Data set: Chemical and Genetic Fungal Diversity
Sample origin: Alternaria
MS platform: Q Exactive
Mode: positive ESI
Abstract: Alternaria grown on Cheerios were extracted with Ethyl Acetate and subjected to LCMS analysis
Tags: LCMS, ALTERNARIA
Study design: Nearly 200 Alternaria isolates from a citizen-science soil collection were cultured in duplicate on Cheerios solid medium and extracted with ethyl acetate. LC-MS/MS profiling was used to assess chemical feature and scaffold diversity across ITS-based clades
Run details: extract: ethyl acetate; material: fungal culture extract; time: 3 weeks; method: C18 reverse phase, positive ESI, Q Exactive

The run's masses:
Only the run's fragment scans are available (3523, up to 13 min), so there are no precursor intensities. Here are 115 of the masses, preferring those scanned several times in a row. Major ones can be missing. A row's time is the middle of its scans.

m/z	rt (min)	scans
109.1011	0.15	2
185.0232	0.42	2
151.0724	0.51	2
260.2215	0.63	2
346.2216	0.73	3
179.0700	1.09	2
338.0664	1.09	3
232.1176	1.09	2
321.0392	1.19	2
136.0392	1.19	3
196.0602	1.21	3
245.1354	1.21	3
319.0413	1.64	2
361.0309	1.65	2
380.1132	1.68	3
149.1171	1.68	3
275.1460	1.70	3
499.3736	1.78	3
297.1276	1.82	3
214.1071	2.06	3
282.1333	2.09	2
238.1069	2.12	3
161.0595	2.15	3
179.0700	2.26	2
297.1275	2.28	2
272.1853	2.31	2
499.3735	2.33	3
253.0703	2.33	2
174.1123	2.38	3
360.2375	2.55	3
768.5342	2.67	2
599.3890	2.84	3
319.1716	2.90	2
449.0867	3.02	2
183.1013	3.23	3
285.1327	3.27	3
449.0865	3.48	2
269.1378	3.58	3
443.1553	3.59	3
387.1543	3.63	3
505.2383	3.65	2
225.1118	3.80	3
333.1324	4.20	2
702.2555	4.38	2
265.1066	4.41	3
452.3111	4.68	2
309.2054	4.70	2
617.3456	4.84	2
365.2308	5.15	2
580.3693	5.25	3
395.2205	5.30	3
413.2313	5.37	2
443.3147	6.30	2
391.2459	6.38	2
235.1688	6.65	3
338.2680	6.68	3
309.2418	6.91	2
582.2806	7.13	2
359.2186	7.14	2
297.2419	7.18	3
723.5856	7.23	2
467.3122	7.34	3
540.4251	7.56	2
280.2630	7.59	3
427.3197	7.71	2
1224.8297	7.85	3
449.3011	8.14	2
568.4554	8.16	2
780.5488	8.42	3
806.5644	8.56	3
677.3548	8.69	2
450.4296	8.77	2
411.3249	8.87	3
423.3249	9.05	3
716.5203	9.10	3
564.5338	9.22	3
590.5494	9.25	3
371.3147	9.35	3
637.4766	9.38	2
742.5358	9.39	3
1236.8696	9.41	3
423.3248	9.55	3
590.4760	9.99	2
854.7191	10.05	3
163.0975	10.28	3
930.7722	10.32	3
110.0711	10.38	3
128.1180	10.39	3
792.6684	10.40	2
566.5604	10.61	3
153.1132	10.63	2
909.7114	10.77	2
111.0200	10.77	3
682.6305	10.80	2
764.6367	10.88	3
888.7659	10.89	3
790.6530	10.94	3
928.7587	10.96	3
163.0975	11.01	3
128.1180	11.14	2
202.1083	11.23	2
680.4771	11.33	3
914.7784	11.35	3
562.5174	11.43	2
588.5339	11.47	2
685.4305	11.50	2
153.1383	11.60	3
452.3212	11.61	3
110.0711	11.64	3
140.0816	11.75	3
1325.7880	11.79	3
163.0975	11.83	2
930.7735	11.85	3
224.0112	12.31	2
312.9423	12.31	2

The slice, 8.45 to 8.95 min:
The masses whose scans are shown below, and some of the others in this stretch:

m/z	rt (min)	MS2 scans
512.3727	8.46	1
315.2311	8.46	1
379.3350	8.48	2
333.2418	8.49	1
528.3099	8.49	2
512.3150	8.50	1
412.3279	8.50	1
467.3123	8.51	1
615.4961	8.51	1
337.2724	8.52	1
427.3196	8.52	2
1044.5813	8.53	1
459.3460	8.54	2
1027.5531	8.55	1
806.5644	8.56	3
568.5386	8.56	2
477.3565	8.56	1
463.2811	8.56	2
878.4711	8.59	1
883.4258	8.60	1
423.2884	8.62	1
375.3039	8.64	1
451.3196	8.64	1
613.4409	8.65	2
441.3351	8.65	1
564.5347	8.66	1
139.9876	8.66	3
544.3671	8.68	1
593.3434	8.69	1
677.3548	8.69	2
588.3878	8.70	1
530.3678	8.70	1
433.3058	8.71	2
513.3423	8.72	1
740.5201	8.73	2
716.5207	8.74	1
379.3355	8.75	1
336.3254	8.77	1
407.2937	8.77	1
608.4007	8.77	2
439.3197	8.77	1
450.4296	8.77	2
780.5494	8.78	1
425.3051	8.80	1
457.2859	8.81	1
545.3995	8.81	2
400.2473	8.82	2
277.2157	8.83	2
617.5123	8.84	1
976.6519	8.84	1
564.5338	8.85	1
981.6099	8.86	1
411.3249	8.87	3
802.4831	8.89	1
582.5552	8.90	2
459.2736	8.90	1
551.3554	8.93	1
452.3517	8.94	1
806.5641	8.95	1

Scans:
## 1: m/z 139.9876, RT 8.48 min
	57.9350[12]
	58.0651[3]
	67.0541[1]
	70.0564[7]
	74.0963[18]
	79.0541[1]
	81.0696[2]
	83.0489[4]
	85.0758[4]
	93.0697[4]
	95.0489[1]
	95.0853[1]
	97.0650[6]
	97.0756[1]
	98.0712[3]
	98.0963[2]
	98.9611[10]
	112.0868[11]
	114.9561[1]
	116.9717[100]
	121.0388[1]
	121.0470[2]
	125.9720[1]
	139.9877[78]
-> No annotation.

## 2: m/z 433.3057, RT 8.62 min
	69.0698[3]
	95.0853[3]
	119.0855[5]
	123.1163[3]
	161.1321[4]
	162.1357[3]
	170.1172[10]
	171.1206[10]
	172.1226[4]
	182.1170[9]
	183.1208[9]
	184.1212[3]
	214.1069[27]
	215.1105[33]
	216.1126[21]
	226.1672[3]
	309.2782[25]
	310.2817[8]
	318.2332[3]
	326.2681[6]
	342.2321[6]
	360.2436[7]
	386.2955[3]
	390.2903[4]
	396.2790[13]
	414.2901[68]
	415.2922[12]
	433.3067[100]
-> Best ion formula, uncertain: C25H41N2O4+. Another ion of the same compound would help confirm this.

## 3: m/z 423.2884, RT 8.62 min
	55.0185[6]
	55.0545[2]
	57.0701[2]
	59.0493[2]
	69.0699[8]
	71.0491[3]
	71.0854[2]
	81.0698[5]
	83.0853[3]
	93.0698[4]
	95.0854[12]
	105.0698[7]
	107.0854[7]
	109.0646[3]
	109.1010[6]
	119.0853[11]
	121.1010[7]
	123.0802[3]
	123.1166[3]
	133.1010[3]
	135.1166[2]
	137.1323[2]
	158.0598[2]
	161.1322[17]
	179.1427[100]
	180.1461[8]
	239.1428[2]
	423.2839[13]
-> Ion formula C28H39O3+; adduct and structure open.
Assigned peaks: 423.2839 = C28H39O3+ (precursor) | 179.1427 = C12H19O+ | 161.1322 = C12H17+ | 121.1010 = C9H13+ | 119.0853 = C9H11+ | 109.1010 = C8H13+ | 107.0854 = C8H11+ | 105.0698 = C8H9+ | 95.0854 = C7H11+ | 93.0698 = C7H9+ | 81.0698 = C6H9+ | 69.0699 = C5H9+ | 55.0185 = C3H3O+

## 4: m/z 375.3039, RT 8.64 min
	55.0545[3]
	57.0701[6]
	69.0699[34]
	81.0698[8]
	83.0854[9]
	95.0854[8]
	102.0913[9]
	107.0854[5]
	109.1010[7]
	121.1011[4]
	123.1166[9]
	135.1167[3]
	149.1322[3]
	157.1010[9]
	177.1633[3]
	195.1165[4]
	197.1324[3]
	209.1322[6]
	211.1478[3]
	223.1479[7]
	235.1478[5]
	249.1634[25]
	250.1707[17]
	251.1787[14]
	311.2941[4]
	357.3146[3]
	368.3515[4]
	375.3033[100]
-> Ion formula C28H39+; adduct and structure open.
Assigned peaks: 375.3033 = C28H39+ (precursor) | 251.1787 = C19H23+ | 250.1707 = C19H22+• | 249.1634 = C19H21+ | 235.1478 = C18H19+ | 223.1479 = C17H19+ | 211.1478 = C16H19+ | 209.1322 = C16H17+ | 197.1324 = C15H17+ | 195.1165 = C15H15+ | 177.1633 = C13H21+ | 157.1010 = C12H13+ | 149.1322 = C11H17+ | 135.1167 = C10H15+ | 123.1166 = C9H15+ | 121.1011 = C9H13+ | 109.1010 = C8H13+ | 107.0854 = C8H11+ | 95.0854 = C7H11+ | 83.0854 = C6H11+ | 81.0698 = C6H9+ | 69.0699 = C5H9+ | 57.0701 = C4H9+ | 55.0545 = C4H7+

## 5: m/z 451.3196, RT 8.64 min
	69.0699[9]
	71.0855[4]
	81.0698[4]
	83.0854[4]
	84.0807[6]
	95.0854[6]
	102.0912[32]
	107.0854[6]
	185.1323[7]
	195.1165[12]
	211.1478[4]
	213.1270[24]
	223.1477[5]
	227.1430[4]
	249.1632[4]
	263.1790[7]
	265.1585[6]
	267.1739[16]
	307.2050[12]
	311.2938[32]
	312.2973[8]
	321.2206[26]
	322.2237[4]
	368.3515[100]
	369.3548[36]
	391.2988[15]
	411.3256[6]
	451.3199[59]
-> Best ion formula, uncertain: C30H43O3+.

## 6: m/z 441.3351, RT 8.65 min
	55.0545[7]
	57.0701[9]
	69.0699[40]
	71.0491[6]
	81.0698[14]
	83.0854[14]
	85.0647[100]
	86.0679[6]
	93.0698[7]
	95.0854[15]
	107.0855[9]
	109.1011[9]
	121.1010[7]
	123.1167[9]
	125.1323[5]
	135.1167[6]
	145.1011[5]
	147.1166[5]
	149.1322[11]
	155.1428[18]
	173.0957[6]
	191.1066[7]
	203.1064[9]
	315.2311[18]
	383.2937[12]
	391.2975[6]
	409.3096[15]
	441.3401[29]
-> Ion formula C29H45O3+; adduct and structure open.
Assigned peaks: 441.3401 = C29H45O3+ (precursor) | 409.3096 = C28H41O2+ | 383.2937 = C26H39O2+ | 315.2311 = C21H31O2+ | 203.1064 = C13H15O2+ | 191.1066 = C12H15O2+ | 173.0957 = C12H13O+ | 155.1428 = C10H19O+ | 149.1322 = C11H17+ | 147.1166 = C11H15+ | 145.1011 = C11H13+ | 135.1167 = C10H15+ | 125.1323 = C9H17+ | 123.1167 = C9H15+ | 121.1010 = C9H13+ | 109.1011 = C8H13+ | 107.0855 = C8H11+ | 95.0854 = C7H11+ | 93.0698 = C7H9+ | 85.0647 = C5H9O+ | 83.0854 = C6H11+ | 81.0698 = C6H9+ | 71.0491 = C4H7O+ | 69.0699 = C5H9+ | 57.0701 = C4H9+ | 55.0545 = C4H7+

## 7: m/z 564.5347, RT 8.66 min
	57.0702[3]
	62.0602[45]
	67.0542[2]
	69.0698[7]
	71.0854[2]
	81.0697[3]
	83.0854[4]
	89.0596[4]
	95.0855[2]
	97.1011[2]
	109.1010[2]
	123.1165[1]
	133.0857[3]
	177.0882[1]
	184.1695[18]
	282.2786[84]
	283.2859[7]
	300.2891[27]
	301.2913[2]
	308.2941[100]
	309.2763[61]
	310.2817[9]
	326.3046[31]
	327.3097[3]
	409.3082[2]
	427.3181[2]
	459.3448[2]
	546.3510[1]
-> C36H70NO3+; most likely C36H69NO3 as [M+H]+. No structure assigned.
Chance of each structure for C36H69NO3 [M+H]+: N-hexadecanoyl-N-(2-hydroxyethyl)octadec-9-enamide, CCCCCCCCC=CCCCCCCCC(=O)N(CCO)C(=O)CCCCCCCCCCCCCCC: 19% | CCCCCCCCC=CCCCCCCCC(=O)NCCOC(=O)CCCCCCCCCCCCCCC (in silico): 10% | CCCCCCCCC=CCCCCCCCC(=O)OCCNC(=O)CCCCCCCCCCCCCCC (in silico): 7% | other: 64%
Assigned peaks: 326.3046 = C20H40NO2+ | 308.2941 = C20H38NO+ | 300.2891 = C18H38NO2+ | 282.2786 = C18H36NO+ | 184.1695 = C11H22NO+ | 83.0854 = C6H11+ | 69.0698 = C5H9+ | 62.0602 = C2H8NO+

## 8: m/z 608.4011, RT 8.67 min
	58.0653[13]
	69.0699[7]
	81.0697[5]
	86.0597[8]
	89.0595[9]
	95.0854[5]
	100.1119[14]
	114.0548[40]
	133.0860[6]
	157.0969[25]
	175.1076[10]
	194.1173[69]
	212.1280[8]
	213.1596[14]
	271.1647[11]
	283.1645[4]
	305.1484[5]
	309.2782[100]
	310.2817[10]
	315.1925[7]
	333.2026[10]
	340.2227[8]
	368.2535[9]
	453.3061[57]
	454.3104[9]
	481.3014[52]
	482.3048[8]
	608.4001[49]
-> C31H54N5O7+; most likely C31H53N5O7 as [M+H]+. No structure assigned. Class: Peptidomimetics.
Chance of each structure for C31H53N5O7 [M+H]+: CCC(C)C1NC(=O)C2CCCN2C(=O)C(C(C)CC)OC(=O)CCNC(=O)C(C)N(C)C(=O)C(C(C)CC)N(C)C1=O: 7% | CCC(C)C1N=C(O)C2CCCN2C(=O)C(CC(C)C)OC(=O)CCN=C(O)C(C)N(C)C(=O)C(C(C)CC)N(C)C1=O: 6% | other: 87%
Assigned peaks: 608.4001 = C31H54N5O7+ (precursor) | 481.3014 = C24H41N4O6+ | 453.3061 = C23H41N4O5+ | 368.2535 = C19H34N3O4+ | 340.2227 = C17H30N3O4+ | 309.2782 = C20H37O2+ | 305.1484 = C16H21N2O4+ | 283.1645 = C14H23N2O4+ | 271.1647 = C13H23N2O4+ | 213.1596 = C11H21N2O2+ | 212.1280 = C11H18NO3+ | 194.1173 = C11H16NO2+ | 175.1076 = C7H15N2O3+ | 157.0969 = C7H13N2O2+ | 114.0548 = C5H8NO2+ | 100.1119 = C6H14N+ | 95.0854 = C7H11+ | 86.0597 = C4H8NO+ | 81.0697 = C6H9+ | 69.0699 = C5H9+ | 58.0653 = C3H8N+

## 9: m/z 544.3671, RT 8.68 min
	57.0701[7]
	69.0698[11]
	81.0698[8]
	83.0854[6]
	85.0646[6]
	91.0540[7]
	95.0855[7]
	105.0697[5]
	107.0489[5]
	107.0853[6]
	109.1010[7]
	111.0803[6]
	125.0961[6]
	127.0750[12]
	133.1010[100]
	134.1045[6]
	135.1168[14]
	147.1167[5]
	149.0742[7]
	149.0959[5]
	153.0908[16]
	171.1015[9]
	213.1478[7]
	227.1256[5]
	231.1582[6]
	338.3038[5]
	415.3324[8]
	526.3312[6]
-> By mass alone: 171.1015 C9H15O3+, 153.0908 C9H13O2+, 135.1168 C10H15+, 133.1010 C10H13+, 127.0750 C7H11O2+, 125.0961 C8H13O+, 111.0803 C7H11O+, 109.1010 C8H13+, 107.0853 C8H11+, 107.0489 C7H7O+, 95.0855 C7H11+, 91.0540 C7H7+, 85.0646 C5H9O+, 83.0854 C6H11+, 81.0698 C6H9+, 69.0698 C5H9+, 57.0701 C4H9+.

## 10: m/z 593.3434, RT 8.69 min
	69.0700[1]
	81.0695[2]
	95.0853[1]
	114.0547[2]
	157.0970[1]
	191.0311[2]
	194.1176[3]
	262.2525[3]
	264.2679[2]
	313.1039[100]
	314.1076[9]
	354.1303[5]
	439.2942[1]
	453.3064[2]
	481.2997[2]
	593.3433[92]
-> C34H50NaO7+; most likely C34H50O7 as [M+Na]+. No structure assigned.
Assigned peaks: 593.3433 = C34H50NaO7+ (precursor) | 313.1039 = C16H18NaO5+

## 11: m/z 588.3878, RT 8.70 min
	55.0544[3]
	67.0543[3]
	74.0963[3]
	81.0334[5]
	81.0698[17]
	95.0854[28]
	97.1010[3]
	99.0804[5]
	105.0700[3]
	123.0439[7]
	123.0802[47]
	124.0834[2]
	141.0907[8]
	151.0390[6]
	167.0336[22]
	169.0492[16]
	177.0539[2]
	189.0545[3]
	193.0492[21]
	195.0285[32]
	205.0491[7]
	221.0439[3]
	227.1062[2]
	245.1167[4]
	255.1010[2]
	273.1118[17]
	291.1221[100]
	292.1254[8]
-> Elutes with scan 10, and together they fit one molecule, C34H50O7, as [M+Na]+ there and [M+NH4]+ here. So this ion is probably C34H54NO7+.
Assigned peaks: 291.1221 = C16H19O5+ | 273.1118 = C16H17O4+ | 245.1167 = C15H17O3+ | 205.0491 = C11H9O4+ | 195.0285 = C9H7O5+ | 193.0492 = C10H9O4+ | 169.0492 = C8H9O4+ | 167.0336 = C8H7O4+ | 151.0390 = C8H7O3+ | 141.0907 = C8H13O2+ | 123.0802 = C8H11O+ | 123.0439 = C7H7O2+ | 99.0804 = C6H11O+ | 95.0854 = C7H11+ | 81.0698 = C6H9+ | 81.0334 = C5H5O+

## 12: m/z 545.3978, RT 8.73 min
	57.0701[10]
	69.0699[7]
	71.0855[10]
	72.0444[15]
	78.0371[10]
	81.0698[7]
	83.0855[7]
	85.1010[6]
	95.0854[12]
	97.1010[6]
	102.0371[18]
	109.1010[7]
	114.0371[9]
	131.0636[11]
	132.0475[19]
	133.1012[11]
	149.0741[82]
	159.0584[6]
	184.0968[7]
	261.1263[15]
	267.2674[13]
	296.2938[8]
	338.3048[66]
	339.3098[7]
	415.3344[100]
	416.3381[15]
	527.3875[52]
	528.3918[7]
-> C29H57N2O5S+; most likely C29H56N2O5S as [M+H]+. No structure assigned.
Chance of each structure for C29H56N2O5S [M+H]+: CCCCCCCCCCCCCCCCCC(=O)SCCNC(=O)CCNC(=O)C(O)C(C)(C)CO (in silico): 21% | other: 79%
Assigned peaks: 527.3875 = C29H55N2O4S+ | 415.3344 = C23H47N2O2S+ | 338.3048 = C21H40NO2+ | 296.2938 = C19H38NO+ | 267.2674 = C18H35O+ | 184.0968 = C9H14NO3+ | 159.0584 = C6H11N2OS+ | 149.0741 = C5H13N2OS+ | 133.1012 = C10H13+ | 132.0475 = C5H10NOS+ | 131.0636 = C5H11N2S+ | 114.0371 = C5H8NS+ | 109.1010 = C8H13+ | 102.0371 = C4H8NS+ | 97.1010 = C7H13+ | 95.0854 = C7H11+ | 85.1010 = C6H13+ | 83.0855 = C6H11+ | 81.0698 = C6H9+ | 78.0371 = C2H8NS+ | 72.0444 = C3H6NO+ | 71.0855 = C5H11+ | 69.0699 = C5H9+ | 57.0701 = C4H9+

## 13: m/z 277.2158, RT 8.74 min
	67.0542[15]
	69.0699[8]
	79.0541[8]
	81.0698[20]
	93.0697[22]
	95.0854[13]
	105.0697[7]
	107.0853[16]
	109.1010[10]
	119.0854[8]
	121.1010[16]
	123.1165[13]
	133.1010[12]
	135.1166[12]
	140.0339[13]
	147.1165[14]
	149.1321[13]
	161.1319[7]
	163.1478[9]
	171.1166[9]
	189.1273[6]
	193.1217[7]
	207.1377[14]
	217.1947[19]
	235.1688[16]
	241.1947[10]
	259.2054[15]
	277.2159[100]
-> Ion formula C18H29O2+; adduct and structure open.
Assigned peaks: 277.2159 = C18H29O2+ (precursor) | 259.2054 = C18H27O+ | 241.1947 = C18H25+ | 235.1688 = C15H23O2+ | 217.1947 = C16H25+ | 207.1377 = C13H19O2+ | 193.1217 = C12H17O2+ | 189.1273 = C13H17O+ | 163.1478 = C12H19+ | 161.1319 = C12H17+ | 149.1321 = C11H17+ | 147.1165 = C11H15+ | 135.1166 = C10H15+ | 133.1010 = C10H13+ | 123.1165 = C9H15+ | 121.1010 = C9H13+ | 119.0854 = C9H11+ | 109.1010 = C8H13+ | 107.0853 = C8H11+ | 105.0697 = C8H9+ | 95.0854 = C7H11+ | 93.0697 = C7H9+ | 81.0698 = C6H9+ | 79.0541 = C6H7+ | 69.0699 = C5H9+ | 67.0542 = C5H7+

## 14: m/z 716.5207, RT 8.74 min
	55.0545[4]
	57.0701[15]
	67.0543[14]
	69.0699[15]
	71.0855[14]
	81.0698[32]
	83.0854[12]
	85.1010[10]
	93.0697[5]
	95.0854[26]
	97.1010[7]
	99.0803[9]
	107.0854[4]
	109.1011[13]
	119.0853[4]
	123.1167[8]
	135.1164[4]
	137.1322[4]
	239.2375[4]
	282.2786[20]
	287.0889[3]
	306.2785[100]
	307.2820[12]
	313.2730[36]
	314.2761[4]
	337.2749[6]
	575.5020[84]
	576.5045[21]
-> phosphatidylethanolamine; PE 34:2; C39H74NO8P; [M+H]+.
Assigned peaks: 575.5020 = C37H67O4+ | 313.2730 = C19H37O3+ | 306.2785 = C20H36NO+ | 282.2786 = C18H36NO+ | 137.1322 = C10H17+ | 123.1167 = C9H15+ | 109.1011 = C8H13+ | 107.0854 = C8H11+ | 99.0803 = C6H11O+ | 97.1010 = C7H13+ | 95.0854 = C7H11+ | 93.0697 = C7H9+ | 85.1010 = C6H13+ | 83.0854 = C6H11+ | 81.0698 = C6H9+ | 71.0855 = C5H11+ | 69.0699 = C5H9+ | 67.0543 = C5H7+ | 57.0701 = C4H9+ | 55.0545 = C4H7+

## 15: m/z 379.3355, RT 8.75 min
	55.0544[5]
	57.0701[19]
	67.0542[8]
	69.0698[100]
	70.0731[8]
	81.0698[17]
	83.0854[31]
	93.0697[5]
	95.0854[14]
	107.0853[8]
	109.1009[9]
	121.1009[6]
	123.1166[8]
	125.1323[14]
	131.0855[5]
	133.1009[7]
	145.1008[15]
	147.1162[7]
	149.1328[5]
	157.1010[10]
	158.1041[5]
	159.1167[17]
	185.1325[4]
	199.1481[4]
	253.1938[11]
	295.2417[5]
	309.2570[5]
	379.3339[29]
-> Ion formula C28H43+; adduct and structure open.
Chance of each structure: Ergosterol, CC(C)C(C)C=CC(C)C1CCC2C3=CC=C4CC(O)CCC4(C)C3CCC21C as [M+H-H2O]+: 26% | CC(C)C(C)C=CC(C)C1CCC2C3C(O)C=C4CC(O)CCC4(C)C3CCC12C as [M+H-2H2O]+: 8% | CC1=C(C=CC2=CCCC3(C)C2CCC3C(C)C=CC(C)C(C)C)CC(O)CC1 as [M+H-H2O]+: 4% | ergosta-7,22-diene-3beta,6beta-diol, CC(C)C(C)C=CC(C)C1CCC2C3=CC(O)C4CC(O)CCC4(C)C3CCC21C as [M+H-2H2O]+: 3% | other: 59%
Assigned peaks: 379.3339 = C28H43+ (precursor) | 309.2570 = C23H33+ | 295.2417 = C22H31+ | 253.1938 = C19H25+ | 199.1481 = C15H19+ | 185.1325 = C14H17+ | 159.1167 = C12H15+ | 157.1010 = C12H13+ | 149.1328 = C11H17+ | 147.1162 = C11H15+ | 145.1008 = C11H13+ | 133.1009 = C10H13+ | 131.0855 = C10H11+ | 125.1323 = C9H17+ | 123.1166 = C9H15+ | 121.1009 = C9H13+ | 109.1009 = C8H13+ | 107.0853 = C8H11+ | 95.0854 = C7H11+ | 93.0697 = C7H9+ | 83.0854 = C6H11+ | 81.0698 = C6H9+ | 69.0698 = C5H9+ | 67.0542 = C5H7+ | 57.0701 = C4H9+ | 55.0544 = C4H7+

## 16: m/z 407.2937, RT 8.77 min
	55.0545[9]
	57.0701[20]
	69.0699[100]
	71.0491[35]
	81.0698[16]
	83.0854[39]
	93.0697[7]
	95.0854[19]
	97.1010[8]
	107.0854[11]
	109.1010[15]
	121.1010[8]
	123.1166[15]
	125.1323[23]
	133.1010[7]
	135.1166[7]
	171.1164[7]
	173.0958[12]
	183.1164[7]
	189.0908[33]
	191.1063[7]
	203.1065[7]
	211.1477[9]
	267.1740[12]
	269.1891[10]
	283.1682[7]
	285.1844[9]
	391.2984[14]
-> Best ion formula, uncertain: C28H39O2+.
Assigned peaks: 285.1844 = C19H25O2+ | 283.1682 = C19H23O2+ | 269.1891 = C19H25O+ | 267.1740 = C19H23O+ | 211.1477 = C16H19+ | 203.1065 = C13H15O2+ | 191.1063 = C12H15O2+ | 189.0908 = C12H13O2+ | 183.1164 = C14H15+ | 173.0958 = C12H13O+ | 171.1164 = C13H15+ | 135.1166 = C10H15+ | 133.1010 = C10H13+ | 125.1323 = C9H17+ | 123.1166 = C9H15+ | 121.1010 = C9H13+ | 109.1010 = C8H13+ | 107.0854 = C8H11+ | 97.1010 = C7H13+ | 95.0854 = C7H11+ | 93.0697 = C7H9+ | 83.0854 = C6H11+ | 81.0698 = C6H9+ | 71.0491 = C4H7O+ | 69.0699 = C5H9+ | 57.0701 = C4H9+ | 55.0545 = C4H7+

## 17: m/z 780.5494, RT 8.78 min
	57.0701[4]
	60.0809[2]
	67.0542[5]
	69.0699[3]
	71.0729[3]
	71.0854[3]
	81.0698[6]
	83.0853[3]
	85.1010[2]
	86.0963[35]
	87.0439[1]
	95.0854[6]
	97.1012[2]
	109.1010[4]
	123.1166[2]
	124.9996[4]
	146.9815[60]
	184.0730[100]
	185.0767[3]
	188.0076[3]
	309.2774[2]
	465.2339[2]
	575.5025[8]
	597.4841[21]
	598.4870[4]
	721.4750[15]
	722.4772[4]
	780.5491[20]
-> Ion formula C42H80NNaO8P+; adduct and structure open.
Assigned peaks: 780.5491 = C42H80NNaO8P+ (precursor) | 721.4750 = C39H71NaO8P+ | 575.5025 = C37H67O4+ | 146.9815 = C2H5NaO4P+ | 95.0854 = C7H11+ | 86.0963 = C5H12N+ | 81.0698 = C6H9+ | 67.0542 = C5H7+

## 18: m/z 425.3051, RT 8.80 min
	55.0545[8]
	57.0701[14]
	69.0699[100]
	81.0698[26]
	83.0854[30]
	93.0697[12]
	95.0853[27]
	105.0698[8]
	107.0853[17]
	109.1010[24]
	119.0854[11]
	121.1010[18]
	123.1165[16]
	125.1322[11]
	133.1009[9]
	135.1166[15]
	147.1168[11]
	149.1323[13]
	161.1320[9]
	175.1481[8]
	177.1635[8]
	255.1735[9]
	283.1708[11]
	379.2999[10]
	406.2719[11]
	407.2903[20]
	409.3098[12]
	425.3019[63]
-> Ion formula C28H41O3+; adduct and structure open.
Assigned peaks: 425.3019 = C28H41O3+ (precursor) | 379.2999 = C27H39O+ | 255.1735 = C18H23O+ | 177.1635 = C13H21+ | 175.1481 = C13H19+ | 161.1320 = C12H17+ | 149.1323 = C11H17+ | 147.1168 = C11H15+ | 135.1166 = C10H15+ | 133.1009 = C10H13+ | 125.1322 = C9H17+ | 123.1165 = C9H15+ | 121.1010 = C9H13+ | 119.0854 = C9H11+ | 109.1010 = C8H13+ | 107.0853 = C8H11+ | 105.0698 = C8H9+ | 95.0853 = C7H11+ | 93.0697 = C7H9+ | 83.0854 = C6H11+ | 81.0698 = C6H9+ | 69.0699 = C5H9+ | 57.0701 = C4H9+ | 55.0545 = C4H7+

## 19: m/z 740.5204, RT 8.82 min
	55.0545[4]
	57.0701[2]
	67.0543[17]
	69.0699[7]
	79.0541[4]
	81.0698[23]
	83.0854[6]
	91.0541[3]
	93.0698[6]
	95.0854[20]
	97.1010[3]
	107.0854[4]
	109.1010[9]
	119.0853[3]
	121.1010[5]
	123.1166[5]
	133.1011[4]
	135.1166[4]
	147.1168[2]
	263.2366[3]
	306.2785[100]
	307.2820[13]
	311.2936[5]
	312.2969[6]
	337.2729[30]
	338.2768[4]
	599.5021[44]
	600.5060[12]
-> phosphatidylethanolamine; PE 36:4; C41H74NO8P; [M+H]+. Sum composition; the individual chains are not resolved.
Assigned peaks: 599.5021 = C39H67O4+ | 337.2729 = C21H37O3+ | 311.2936 = C20H39O2+ | 306.2785 = C20H36NO+ | 123.1166 = C9H15+ | 121.1010 = C9H13+ | 109.1010 = C8H13+ | 107.0854 = C8H11+ | 95.0854 = C7H11+ | 93.0698 = C7H9+ | 83.0854 = C6H11+ | 81.0698 = C6H9+ | 69.0699 = C5H9+ | 67.0543 = C5H7+

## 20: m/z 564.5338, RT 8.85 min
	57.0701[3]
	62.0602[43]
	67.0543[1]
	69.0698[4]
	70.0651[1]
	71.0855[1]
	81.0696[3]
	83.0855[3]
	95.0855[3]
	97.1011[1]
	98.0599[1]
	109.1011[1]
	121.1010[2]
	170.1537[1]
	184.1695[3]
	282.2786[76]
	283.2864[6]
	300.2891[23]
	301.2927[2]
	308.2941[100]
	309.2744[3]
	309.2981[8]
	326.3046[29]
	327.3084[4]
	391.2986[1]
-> C36H70NO3+; most likely C36H69NO3 as [M+H]+. No structure assigned.
Chance of each structure for C36H69NO3 [M+H]+: N-hexadecanoyl-N-(2-hydroxyethyl)octadec-9-enamide, CCCCCCCCC=CCCCCCCCC(=O)N(CCO)C(=O)CCCCCCCCCCCCCCC: 19% | CCCCCCCCC=CCCCCCCCC(=O)NCCOC(=O)CCCCCCCCCCCCCCC (in silico): 10% | CCCCCCCCC=CCCCCCCCC(=O)OCCNC(=O)CCCCCCCCCCCCCCC (in silico): 7% | other: 64%
Assigned peaks: 326.3046 = C20H40NO2+ | 308.2941 = C20H38NO+ | 300.2891 = C18H38NO2+ | 282.2786 = C18H36NO+ | 62.0602 = C2H8NO+

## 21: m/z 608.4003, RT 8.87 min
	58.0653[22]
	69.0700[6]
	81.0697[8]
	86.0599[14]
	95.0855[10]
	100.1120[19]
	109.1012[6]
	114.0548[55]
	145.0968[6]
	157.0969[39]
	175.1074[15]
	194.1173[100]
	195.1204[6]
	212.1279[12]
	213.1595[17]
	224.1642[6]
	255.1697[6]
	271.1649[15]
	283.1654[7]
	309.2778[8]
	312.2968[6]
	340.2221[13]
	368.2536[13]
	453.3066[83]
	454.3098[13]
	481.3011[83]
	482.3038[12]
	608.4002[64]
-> C31H54N5O7+; most likely C31H53N5O7 as [M+H]+. No structure assigned.
Chance of each structure for C31H53N5O7 [M+H]+: CCC(C)C1NC(=O)C2CCCN2C(=O)C(C(C)CC)OC(=O)CCNC(=O)C(C)N(C)C(=O)C(C(C)CC)N(C)C1=O: 7% | CCC(C)C1N=C(O)C2CCCN2C(=O)C(CC(C)C)OC(=O)CCN=C(O)C(C)N(C)C(=O)C(C(C)CC)N(C)C1=O: 6% | other: 87%
Assigned peaks: 608.4002 = C31H54N5O7+ (precursor) | 481.3011 = C24H41N4O6+ | 453.3066 = C23H41N4O5+ | 368.2536 = C19H34N3O4+ | 340.2221 = C17H30N3O4+ | 309.2778 = C20H37O2+ | 283.1654 = C14H23N2O4+ | 271.1649 = C13H23N2O4+ | 255.1697 = C13H23N2O3+ | 224.1642 = C13H22NO2+ | 213.1595 = C11H21N2O2+ | 212.1279 = C11H18NO3+ | 194.1173 = C11H16NO2+ | 175.1074 = C7H15N2O3+ | 157.0969 = C7H13N2O2+ | 145.0968 = C6H13N2O2+ | 114.0548 = C5H8NO2+ | 109.1012 = C8H13+ | 100.1120 = C6H14N+ | 95.0855 = C7H11+ | 86.0599 = C4H8NO+ | 81.0697 = C6H9+ | 69.0700 = C5H9+ | 58.0653 = C3H8N+

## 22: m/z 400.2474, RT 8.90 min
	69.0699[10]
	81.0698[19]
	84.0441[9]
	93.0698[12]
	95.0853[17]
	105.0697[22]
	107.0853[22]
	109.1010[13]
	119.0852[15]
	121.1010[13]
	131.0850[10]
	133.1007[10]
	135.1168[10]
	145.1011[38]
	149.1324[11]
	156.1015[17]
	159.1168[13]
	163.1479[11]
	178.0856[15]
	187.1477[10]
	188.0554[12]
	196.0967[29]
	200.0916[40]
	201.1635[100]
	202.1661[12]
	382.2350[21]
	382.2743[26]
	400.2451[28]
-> C24H34NO4+; most likely C24H33NO4 as [M+H]+. No structure assigned.
Chance of each structure for C24H33NO4 [M+H]+: CC=CC=CC1C=CC2CC(C)CCC2C1(C)C(=O)C1C(=O)NC(C(C)O)C1=O: 17% | CC=CC=CC1C=CC2CC(C)CCC2C1(C)C(=O)C1=C(O)C(CO)N(C)C1=O (in silico): 7% | other: 76%
Assigned peaks: 400.2451 = C24H34NO4+ (precursor) | 201.1635 = C15H21+ | 200.0916 = C9H14NO4+ | 196.0967 = C10H14NO3+ | 187.1477 = C14H19+ | 178.0856 = C10H12NO2+ | 163.1479 = C12H19+ | 159.1168 = C12H15+ | 156.1015 = C8H14NO2+ | 149.1324 = C11H17+ | 145.1011 = C11H13+ | 135.1168 = C10H15+ | 133.1007 = C10H13+ | 131.0850 = C10H11+ | 121.1010 = C9H13+ | 119.0852 = C9H11+ | 109.1010 = C8H13+ | 107.0853 = C8H11+ | 105.0697 = C8H9+ | 95.0853 = C7H11+ | 93.0698 = C7H9+ | 84.0441 = C4H6NO+ | 81.0698 = C6H9+ | 69.0699 = C5H9+

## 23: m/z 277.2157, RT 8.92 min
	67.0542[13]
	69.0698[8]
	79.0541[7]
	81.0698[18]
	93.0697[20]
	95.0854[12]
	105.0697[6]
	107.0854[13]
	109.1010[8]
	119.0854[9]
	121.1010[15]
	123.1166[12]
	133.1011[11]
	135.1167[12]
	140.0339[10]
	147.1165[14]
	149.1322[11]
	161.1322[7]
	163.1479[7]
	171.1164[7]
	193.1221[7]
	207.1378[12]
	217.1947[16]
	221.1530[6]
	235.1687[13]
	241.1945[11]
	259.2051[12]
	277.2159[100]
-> Ion formula C18H29O2+; adduct and structure open. Class: Fatty Acyls.
Assigned peaks: 277.2159 = C18H29O2+ (precursor) | 259.2051 = C18H27O+ | 241.1945 = C18H25+ | 235.1687 = C15H23O2+ | 221.1530 = C14H21O2+ | 217.1947 = C16H25+ | 207.1378 = C13H19O2+ | 193.1221 = C12H17O2+ | 163.1479 = C12H19+ | 161.1322 = C12H17+ | 149.1322 = C11H17+ | 147.1165 = C11H15+ | 135.1167 = C10H15+ | 133.1011 = C10H13+ | 123.1166 = C9H15+ | 121.1010 = C9H13+ | 119.0854 = C9H11+ | 109.1010 = C8H13+ | 107.0854 = C8H11+ | 105.0697 = C8H9+ | 95.0854 = C7H11+ | 93.0697 = C7H9+ | 81.0698 = C6H9+ | 79.0541 = C6H7+ | 69.0698 = C5H9+ | 67.0542 = C5H7+

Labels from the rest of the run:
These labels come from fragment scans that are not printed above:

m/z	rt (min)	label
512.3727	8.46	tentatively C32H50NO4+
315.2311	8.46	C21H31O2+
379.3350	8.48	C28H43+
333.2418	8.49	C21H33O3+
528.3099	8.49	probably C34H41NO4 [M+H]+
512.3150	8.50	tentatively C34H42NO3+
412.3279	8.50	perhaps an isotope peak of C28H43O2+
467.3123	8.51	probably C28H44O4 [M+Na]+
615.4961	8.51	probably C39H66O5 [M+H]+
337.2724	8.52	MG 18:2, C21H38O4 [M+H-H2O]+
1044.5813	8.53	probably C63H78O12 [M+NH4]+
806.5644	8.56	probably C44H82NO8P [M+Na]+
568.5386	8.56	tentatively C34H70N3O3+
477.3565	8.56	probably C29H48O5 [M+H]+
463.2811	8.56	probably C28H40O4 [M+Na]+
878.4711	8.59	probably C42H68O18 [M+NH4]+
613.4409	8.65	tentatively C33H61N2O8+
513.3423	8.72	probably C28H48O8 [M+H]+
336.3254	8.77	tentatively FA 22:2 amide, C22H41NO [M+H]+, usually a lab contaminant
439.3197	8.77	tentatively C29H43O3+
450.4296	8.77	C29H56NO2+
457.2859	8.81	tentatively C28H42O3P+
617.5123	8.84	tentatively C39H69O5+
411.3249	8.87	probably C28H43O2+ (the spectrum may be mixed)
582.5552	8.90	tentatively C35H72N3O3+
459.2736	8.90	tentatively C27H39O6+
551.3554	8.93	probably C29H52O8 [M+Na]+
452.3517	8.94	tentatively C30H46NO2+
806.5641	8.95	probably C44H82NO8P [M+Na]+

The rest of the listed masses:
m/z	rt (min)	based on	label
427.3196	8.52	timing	probably [M+H-H2O]+ of the molecule that gives 467.3123 (C28H44O4)
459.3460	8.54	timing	probably [M+H-H2O]+ of the molecule that gives 477.3565 (C29H48O5)
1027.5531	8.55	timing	probably [M+H]+ of the molecule that gives 1044.5813 (C63H78O12)
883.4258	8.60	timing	probably [M+Na]+ of the molecule that gives 878.4711 (C42H68O18)
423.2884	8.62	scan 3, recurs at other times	C28H39O3+ (perhaps background, or a peak's tail)
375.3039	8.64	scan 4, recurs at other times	C28H39+ (perhaps background, or a peak's tail)
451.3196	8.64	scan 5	tentatively C30H43O3+
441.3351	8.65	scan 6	C29H45O3+
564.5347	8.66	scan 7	probably C36H69NO3 [M+H]+
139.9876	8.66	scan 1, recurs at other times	unknown (perhaps background, or a peak's tail)
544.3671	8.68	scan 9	unknown
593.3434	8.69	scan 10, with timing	probably [M+Na]+ of the molecule that gives 588.3878 (C34H50O7)
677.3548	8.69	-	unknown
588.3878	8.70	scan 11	probably C34H50O7 [M+NH4]+
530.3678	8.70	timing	probably [M+NH4]+ of the molecule that gives 513.3423 (C28H48O8)
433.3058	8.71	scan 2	tentatively C25H41N2O4+
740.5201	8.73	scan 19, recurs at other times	PE 36:4, C41H74NO8P [M+H]+ (perhaps background, or a peak's tail)
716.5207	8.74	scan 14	PE 34:2, C39H74NO8P [M+H]+
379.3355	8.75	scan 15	C28H43+
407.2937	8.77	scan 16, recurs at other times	tentatively C28H39O2+ (perhaps background, or a peak's tail)
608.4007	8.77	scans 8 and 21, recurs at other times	probably C31H53N5O7 [M+H]+ (perhaps background, or a peak's tail)
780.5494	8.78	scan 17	C42H80NNaO8P+
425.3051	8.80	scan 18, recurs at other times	C28H41O3+ (perhaps background, or a peak's tail)
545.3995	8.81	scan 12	probably C29H56N2O5S [M+H]+
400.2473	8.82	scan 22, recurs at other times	probably C24H33NO4 [M+H]+ (perhaps background, or a peak's tail)
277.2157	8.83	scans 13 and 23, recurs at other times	C18H29O2+ (perhaps background, or a peak's tail)
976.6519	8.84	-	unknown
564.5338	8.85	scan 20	probably C36H69NO3 [M+H]+
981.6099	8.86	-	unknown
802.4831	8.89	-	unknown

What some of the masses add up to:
- At 8.51 min, 2 masses probably come from one molecule, C28H44O4: 467.3123 [M+Na]+ and 427.3196 [M+H-H2O]+.
- At 8.53 min, 2 masses probably come from one molecule, C63H78O12: 1044.5813 [M+NH4]+ and 1027.5531 [M+H]+.
- At 8.56 min, 2 masses probably come from one molecule, C29H48O5: 477.3565 [M+H]+ and 459.3460 [M+H-H2O]+.
- At 8.59 min, 2 masses probably come from one molecule, C42H68O18: 878.4711 [M+NH4]+ and 883.4258 [M+Na]+.
- At 8.70 min, 2 masses probably come from one molecule, C34H50O7: 588.3878 [M+NH4]+ and 593.3434 [M+Na]+.
- At 8.72 min, 2 masses probably come from one molecule, C28H48O8: 513.3423 [M+H]+ and 530.3678 [M+NH4]+.